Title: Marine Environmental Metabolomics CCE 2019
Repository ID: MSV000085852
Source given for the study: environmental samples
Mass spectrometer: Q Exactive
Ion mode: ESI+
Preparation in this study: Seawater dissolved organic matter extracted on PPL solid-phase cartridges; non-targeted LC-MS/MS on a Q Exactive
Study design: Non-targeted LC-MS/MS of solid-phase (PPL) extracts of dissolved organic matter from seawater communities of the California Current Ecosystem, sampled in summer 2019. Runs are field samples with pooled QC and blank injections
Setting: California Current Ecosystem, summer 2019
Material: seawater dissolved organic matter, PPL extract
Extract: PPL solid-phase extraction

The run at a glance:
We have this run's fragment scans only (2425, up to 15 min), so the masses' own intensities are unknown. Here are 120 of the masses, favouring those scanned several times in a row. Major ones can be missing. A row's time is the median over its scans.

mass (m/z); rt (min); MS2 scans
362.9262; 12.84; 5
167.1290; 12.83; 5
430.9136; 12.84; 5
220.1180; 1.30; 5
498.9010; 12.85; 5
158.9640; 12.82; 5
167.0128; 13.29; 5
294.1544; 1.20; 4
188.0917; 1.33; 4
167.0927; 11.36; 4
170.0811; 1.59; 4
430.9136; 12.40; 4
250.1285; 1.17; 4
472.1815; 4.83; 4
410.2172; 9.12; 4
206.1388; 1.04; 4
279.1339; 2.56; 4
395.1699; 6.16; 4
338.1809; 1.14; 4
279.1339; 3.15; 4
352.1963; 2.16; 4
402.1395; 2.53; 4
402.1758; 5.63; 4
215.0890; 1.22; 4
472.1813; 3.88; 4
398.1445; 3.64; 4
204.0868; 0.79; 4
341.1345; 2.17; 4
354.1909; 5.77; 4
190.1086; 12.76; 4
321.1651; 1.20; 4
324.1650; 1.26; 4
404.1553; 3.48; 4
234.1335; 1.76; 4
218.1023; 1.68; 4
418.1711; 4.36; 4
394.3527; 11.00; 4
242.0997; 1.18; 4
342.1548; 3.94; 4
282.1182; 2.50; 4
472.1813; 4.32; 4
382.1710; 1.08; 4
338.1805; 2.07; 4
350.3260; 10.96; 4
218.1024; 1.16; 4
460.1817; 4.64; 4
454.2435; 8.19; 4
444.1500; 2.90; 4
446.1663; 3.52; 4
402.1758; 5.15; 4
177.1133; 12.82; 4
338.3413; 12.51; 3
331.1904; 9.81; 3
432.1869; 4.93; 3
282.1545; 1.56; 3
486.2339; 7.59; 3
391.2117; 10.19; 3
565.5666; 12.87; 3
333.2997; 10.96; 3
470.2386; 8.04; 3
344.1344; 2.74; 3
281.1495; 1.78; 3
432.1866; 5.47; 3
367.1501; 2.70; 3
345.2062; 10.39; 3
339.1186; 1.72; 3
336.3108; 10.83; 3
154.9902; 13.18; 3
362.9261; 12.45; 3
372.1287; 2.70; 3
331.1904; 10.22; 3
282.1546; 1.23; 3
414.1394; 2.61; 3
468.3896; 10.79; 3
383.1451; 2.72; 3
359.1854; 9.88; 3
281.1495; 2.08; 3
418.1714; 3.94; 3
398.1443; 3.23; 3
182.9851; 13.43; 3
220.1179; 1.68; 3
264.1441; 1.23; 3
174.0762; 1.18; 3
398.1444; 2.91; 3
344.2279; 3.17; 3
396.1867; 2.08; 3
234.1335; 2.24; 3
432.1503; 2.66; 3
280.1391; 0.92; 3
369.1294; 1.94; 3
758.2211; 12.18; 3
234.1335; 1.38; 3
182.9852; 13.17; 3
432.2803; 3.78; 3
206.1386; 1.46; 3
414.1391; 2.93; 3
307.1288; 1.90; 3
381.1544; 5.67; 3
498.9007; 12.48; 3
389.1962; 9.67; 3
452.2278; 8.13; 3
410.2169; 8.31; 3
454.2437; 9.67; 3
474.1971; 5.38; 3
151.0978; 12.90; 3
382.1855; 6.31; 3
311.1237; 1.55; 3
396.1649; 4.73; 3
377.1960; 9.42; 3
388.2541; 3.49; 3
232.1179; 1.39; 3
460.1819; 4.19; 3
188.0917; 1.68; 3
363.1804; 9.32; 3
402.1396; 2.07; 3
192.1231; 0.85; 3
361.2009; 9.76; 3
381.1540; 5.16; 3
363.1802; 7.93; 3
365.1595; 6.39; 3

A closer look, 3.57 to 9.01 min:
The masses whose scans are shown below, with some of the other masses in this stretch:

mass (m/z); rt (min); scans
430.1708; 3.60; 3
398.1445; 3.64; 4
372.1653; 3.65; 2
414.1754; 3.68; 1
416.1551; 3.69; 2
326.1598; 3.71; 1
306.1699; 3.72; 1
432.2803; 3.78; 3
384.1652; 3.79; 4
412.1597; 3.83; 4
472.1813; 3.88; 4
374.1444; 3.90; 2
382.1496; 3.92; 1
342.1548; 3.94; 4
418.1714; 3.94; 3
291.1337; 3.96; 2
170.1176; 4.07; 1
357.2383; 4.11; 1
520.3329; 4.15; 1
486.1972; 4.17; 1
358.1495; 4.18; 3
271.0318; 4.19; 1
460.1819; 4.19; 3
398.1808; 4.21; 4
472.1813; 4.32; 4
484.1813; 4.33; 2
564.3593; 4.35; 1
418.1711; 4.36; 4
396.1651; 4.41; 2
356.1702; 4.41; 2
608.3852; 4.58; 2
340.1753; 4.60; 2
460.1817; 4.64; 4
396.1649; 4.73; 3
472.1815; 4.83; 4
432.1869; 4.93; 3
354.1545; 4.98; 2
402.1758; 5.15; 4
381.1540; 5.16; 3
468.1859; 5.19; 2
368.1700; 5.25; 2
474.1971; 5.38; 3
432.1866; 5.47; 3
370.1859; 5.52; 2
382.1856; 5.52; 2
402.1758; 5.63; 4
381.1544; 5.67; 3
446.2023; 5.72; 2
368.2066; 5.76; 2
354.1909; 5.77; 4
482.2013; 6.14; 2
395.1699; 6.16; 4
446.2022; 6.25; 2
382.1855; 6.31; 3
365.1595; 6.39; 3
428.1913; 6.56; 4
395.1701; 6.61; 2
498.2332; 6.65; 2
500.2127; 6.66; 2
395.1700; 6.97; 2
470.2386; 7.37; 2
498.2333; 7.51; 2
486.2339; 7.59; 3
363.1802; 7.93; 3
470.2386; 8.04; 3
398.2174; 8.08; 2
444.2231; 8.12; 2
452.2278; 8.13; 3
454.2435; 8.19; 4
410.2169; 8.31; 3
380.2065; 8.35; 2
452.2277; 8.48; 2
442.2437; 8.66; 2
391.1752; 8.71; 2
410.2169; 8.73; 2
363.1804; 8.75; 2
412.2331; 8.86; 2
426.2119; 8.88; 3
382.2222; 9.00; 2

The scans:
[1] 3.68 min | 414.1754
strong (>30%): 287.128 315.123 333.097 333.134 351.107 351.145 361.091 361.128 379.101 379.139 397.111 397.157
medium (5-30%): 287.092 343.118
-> Fragment formulas: 379.139 C19H23O8+, 361.128 C19H21O7+, 333.134 C18H21O6+. Likely formula C19H24O9 ([M+NH4]+, ion C19H28NO9+). (p = 0.97)

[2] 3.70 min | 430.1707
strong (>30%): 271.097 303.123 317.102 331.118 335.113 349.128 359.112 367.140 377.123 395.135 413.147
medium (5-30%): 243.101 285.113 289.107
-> Likely formula C19H24O10 ([M+NH4]+, ion C19H28NO10+). (p = 0.95)

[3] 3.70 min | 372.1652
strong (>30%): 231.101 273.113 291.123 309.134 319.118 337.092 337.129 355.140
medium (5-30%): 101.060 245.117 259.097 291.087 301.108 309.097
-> Assigned product ions: 337.129 C17H21O7+, 319.118 C17H19O6+. Likely formula C17H22O8 ([M+NH4]+, ion C17H26NO8+). (p = 0.95)

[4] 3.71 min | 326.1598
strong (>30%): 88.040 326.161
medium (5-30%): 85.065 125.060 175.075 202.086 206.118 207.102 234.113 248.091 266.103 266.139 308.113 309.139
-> Fragment formulas: 266.139 C14H20NO4+, 266.103 C13H16NO5+, 234.113 C13H16NO3+, 207.102 C12H15O3+, 175.075 C11H11O2+, 88.040 C3H6NO2+. The ion is C16H24NO6+. (p = 0.99)

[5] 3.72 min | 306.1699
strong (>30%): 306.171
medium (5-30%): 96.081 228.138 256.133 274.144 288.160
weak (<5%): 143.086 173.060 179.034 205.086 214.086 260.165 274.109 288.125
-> Fragments: 288.160 C17H22NO3+, 274.144 C16H20NO3+, 96.081 C6H10N+. Likely formula C17H23NO4 ([M+H]+, ion C17H24NO4+). (p = 0.88)

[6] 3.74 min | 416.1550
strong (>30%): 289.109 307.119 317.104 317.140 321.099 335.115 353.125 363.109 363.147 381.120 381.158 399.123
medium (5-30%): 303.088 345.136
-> Assigned ions: 381.120 C18H21O9+, 363.109 C18H19O8+, 353.125 C17H21O8+, 335.115 C17H19O7+, 317.104 C17H17O6+, 289.109 C16H17O5+. Likely formula C18H22O10 ([M+NH4]+, ion C18H26NO10+). (p = 0.98)

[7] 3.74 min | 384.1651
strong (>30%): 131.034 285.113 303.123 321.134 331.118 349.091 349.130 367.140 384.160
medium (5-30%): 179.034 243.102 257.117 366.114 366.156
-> Assigned product ions: 367.140 C18H23O8+, 349.130 C18H21O7+, 331.118 C18H19O6+, 321.134 C17H21O6+, 303.123 C17H19O5+, 285.113 C17H17O4+. The ion is C18H26NO8+. (p = 1.00)

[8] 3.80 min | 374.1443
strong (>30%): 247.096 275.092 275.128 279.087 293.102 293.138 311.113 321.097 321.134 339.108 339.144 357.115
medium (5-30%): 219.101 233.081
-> Peaks explained: 339.108 C16H19O8+, 321.097 C16H17O7+, 311.113 C15H19O7+, 293.102 C15H17O6+. Likely formula C16H20O9 ([M+NH4]+, ion C16H24NO9+). (p = 0.97)

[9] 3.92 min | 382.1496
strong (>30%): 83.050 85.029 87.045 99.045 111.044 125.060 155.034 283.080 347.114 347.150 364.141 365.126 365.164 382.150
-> Fragments: 365.126 C18H21O8+, 364.141 C18H22NO7+, 125.060 C7H9O2+, 111.044 C6H7O2+, 99.045 C5H7O2+, 83.050 C5H7O+. The ion is C18H24NO8+. (p = 0.99)

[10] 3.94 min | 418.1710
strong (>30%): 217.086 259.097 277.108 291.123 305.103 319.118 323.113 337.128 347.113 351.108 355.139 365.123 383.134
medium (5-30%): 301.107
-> Assigned product ions: 383.134 C18H23O9+, 365.123 C18H21O8+, 337.128 C17H21O7+. Likely formula C18H24O10 ([M+NH4]+, ion C18H28NO10+). (p = 0.94)

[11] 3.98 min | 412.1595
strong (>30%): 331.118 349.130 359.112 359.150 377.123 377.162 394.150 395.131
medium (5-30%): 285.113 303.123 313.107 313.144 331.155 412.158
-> Peaks explained: 377.123 C19H21O8+, 349.130 C18H21O7+, 331.118 C18H19O6+. The ion is C19H26NO9+. (p = 0.99)

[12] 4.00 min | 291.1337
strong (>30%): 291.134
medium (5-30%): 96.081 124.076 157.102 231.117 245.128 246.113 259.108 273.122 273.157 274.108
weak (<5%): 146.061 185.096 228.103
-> Assigned product ions: 246.113 C14H16NO3+, 245.128 C14H17N2O2+, 124.076 C7H10NO+. The ion is C15H19N2O4+. (p = 1.00)

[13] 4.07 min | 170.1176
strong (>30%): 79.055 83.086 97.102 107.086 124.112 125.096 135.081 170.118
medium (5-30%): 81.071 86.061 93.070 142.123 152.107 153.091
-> Fragment formulas: 125.096 C8H13O+, 107.086 C8H11+, 97.102 C7H13+, 83.086 C6H11+. The ion is C9H16NO2+. (p = 1.00).
Structure candidates for C9H17NO3 [M+H-H2O]+, most likely first: 9-amino-9-oxononanoic acid, NC(=O)CCCCCCCC(=O)O 0.10; something else 0.90

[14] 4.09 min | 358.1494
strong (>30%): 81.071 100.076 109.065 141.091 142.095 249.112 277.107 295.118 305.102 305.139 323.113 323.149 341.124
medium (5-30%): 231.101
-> The ion is C16H24NO8+. (p = 1.00)

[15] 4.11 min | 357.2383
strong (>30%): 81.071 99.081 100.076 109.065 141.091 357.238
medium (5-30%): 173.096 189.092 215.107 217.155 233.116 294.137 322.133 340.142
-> The ion is C18H33N2O5+. (p = 0.93)

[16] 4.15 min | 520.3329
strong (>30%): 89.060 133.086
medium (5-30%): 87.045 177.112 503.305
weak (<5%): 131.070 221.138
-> Fragments: 177.112 C8H17O4+, 133.086 C6H13O3+, 89.060 C4H9O2+, 87.045 C4H7O2+. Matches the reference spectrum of undecaethylene glycol. Formula C22H46O12, ion [M+NH4]+, structure C(COCCOCCOCCOCCOCCO)OCCOCCOCCOCCOCCO.

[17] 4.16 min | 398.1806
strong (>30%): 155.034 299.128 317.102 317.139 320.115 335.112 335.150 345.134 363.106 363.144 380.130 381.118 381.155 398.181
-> Fragments: 381.155 C19H25O8+, 363.144 C19H23O7+. The ion is C19H28NO8+. (p = 1.00)

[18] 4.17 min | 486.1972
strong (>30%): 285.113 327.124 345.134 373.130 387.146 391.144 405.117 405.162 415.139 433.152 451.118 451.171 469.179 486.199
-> Peaks explained: 433.152 C22H25O9+, 387.146 C21H23O7+, 373.130 C20H21O7+. Likely formula C22H28O11 ([M+NH4]+, ion C22H32NO11+). (p = 0.95)

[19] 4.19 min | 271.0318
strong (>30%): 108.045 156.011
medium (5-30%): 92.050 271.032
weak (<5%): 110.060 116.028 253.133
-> Peaks explained: 156.011 C6H6NO2S+, 108.045 C6H6NO+, 92.050 C6H6N+. sulfamethizole, C9H10N4O2S2, [M+H]+, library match (level 2). SMILES Cc1nnc(NS(=O)(=O)c2ccc(N)cc2)s1

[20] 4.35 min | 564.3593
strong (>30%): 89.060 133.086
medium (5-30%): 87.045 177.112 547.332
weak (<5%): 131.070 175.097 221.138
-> Fragment formulas: 547.332 C24H51O13+, 177.112 C8H17O4+, 133.086 C6H13O3+, 131.070 C6H11O3+, 89.060 C4H9O2+, 87.045 C4H7O2+. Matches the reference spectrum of dodecaethylene glycol. Formula C24H50O13, ion [M+NH4]+, structure OCCOCCOCCOCCOCCOCCOCCOCCOCCOCCOCCOCCO.

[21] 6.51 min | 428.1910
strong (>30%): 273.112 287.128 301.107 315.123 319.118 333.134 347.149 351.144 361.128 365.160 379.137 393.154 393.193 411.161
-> Assigned product ions: 365.160 C19H25O7+, 361.128 C19H21O7+, 333.134 C18H21O6+, 315.123 C18H19O5+. Likely formula C20H26O9 ([M+NH4]+, ion C20H30NO9+). (p = 0.95)

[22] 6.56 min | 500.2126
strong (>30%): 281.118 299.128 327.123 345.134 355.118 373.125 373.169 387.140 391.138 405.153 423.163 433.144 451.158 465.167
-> Likely formula C23H30O11 ([M+NH4]+, ion C23H34NO11+).

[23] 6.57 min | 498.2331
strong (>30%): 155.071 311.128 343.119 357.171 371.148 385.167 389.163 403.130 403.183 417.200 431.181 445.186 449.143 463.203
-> Assigned ions: 445.186 C24H29O8+, 385.167 C22H25O6+. The ion is C24H36NO10+.

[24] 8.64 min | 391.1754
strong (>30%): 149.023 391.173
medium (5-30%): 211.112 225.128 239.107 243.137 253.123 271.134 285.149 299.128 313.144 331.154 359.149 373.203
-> Fragments: 359.149 C20H23O6+, 149.023 C8H5O3+. Likely formula C21H26O7 ([M+H]+, ion C21H27O7+). (p = 0.81)

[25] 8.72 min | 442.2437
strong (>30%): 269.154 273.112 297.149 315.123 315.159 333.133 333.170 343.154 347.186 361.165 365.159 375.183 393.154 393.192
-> Peaks explained: 393.192 C21H29O7+, 375.183 C21H27O6+, 315.159 C19H23O4+. Likely formula C22H32O8 ([M+NH4]+, ion C22H36NO8+).

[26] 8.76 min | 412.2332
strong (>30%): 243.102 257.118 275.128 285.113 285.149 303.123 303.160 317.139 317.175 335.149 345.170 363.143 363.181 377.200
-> Assigned product ions: 363.181 C20H27O6+, 345.170 C20H25O5+, 335.149 C18H23O6+, 317.175 C19H25O4+. Likely formula C21H30O7 ([M+NH4]+, ion C21H34NO7+). (p = 0.95)

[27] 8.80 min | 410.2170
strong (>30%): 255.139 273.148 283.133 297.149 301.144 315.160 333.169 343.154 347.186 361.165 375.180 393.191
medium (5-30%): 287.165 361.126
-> Peaks explained: 361.165 C20H25O6+, 315.160 C19H23O4+. Likely formula C21H28O7 ([M+NH4]+, ion C21H32NO7+). (p = 0.96)

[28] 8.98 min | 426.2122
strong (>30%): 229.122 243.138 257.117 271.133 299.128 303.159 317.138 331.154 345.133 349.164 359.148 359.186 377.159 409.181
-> Assigned product ions: 349.164 C19H25O6+, 345.133 C19H21O6+, 317.138 C18H21O5+, 299.128 C18H19O4+. Likely formula C21H28O8 ([M+NH4]+, ion C21H32NO8+).

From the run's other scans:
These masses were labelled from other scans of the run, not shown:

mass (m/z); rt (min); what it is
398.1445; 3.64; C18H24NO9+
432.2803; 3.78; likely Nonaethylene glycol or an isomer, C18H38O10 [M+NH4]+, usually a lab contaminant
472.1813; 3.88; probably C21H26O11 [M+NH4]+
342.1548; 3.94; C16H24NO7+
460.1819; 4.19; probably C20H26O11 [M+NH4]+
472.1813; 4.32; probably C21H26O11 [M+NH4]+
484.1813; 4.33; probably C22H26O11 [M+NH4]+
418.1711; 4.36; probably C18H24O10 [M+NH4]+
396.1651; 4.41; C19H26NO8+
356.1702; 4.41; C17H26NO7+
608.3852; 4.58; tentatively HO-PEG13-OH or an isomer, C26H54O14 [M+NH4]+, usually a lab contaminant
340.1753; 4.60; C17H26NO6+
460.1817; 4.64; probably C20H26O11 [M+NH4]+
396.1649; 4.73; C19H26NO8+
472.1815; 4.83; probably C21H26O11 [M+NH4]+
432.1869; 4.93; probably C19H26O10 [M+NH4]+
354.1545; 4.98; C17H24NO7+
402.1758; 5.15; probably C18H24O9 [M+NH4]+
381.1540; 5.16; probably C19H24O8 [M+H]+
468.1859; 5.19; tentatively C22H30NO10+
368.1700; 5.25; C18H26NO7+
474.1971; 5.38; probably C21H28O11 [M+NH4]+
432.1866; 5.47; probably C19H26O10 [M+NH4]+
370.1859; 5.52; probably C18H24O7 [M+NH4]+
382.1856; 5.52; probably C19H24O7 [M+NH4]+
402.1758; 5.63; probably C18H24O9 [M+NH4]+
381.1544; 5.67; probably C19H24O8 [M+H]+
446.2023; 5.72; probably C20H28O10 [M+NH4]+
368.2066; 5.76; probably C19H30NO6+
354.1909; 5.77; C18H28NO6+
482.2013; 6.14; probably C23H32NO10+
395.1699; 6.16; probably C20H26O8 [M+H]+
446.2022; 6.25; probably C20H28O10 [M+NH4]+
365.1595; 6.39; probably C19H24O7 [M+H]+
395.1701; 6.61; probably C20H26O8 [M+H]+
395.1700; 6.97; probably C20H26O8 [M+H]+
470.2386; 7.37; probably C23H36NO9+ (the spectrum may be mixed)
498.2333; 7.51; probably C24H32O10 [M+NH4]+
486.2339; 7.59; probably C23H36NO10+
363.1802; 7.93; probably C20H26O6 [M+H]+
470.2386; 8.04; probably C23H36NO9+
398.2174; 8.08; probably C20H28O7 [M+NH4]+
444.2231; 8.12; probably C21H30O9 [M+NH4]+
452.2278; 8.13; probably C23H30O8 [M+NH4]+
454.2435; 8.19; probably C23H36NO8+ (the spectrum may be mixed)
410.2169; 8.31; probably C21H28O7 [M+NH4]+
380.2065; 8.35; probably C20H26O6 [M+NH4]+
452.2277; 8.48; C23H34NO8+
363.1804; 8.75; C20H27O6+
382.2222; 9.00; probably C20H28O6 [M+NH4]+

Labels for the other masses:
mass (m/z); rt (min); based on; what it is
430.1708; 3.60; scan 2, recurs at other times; probably C19H24O10 [M+NH4]+ (perhaps background, or a peak's tail)
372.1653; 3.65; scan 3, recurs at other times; probably C17H22O8 [M+NH4]+ (perhaps background, or a peak's tail)
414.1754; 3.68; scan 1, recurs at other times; probably C19H24O9 [M+NH4]+ (perhaps background, or a peak's tail)
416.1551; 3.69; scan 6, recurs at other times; probably C18H22O10 [M+NH4]+ (perhaps background, or a peak's tail)
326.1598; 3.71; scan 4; C16H24NO6+
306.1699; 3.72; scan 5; probably C17H23NO4 [M+H]+
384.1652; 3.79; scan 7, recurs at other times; C18H26NO8+ (perhaps background, or a peak's tail)
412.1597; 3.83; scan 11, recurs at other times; C19H26NO9+ (perhaps background, or a peak's tail)
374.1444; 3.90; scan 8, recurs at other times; probably C16H20O9 [M+NH4]+ (perhaps background, or a peak's tail)
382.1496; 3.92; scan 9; C18H24NO8+
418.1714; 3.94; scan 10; probably C18H24O10 [M+NH4]+
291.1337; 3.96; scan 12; C15H19N2O4+
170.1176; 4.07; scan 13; C9H16NO2+
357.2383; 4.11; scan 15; C18H33N2O5+
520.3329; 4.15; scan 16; putatively undecaethylene glycol, C22H46O12 [M+NH4]+, usually a lab contaminant
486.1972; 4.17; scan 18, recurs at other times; probably C22H28O11 [M+NH4]+ (perhaps background, or a peak's tail)
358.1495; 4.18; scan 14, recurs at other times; C16H24NO8+ (perhaps background, or a peak's tail)
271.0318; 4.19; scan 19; putatively sulfamethizole, C9H10N4O2S2 [M+H]+, often an added standard
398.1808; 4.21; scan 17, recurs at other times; C19H28NO8+ (perhaps background, or a peak's tail)
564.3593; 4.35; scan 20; putatively dodecaethylene glycol, C24H50O13 [M+NH4]+, usually a lab contaminant
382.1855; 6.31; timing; probably [M+NH4]+ of the molecule that gives 365.1595 (C19H24O7)
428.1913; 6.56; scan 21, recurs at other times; probably C20H26O9 [M+NH4]+ (perhaps background, or a peak's tail)
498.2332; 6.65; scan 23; probably C24H36NO10+
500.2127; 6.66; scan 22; probably C23H30O11 [M+NH4]+
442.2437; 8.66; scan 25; probably C22H32O8 [M+NH4]+
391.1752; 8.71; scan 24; probably C21H26O7 [M+H]+
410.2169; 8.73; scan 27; probably C21H28O7 [M+NH4]+
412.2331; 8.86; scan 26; probably C21H30O7 [M+NH4]+
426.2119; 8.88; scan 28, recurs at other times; probably C21H28O8 [M+NH4]+ (perhaps background, or a peak's tail)

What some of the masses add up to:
- At 6.39 min, 2 masses probably come from one molecule, C19H24O7: 365.1595 [M+H]+ and 382.1855 [M+NH4]+.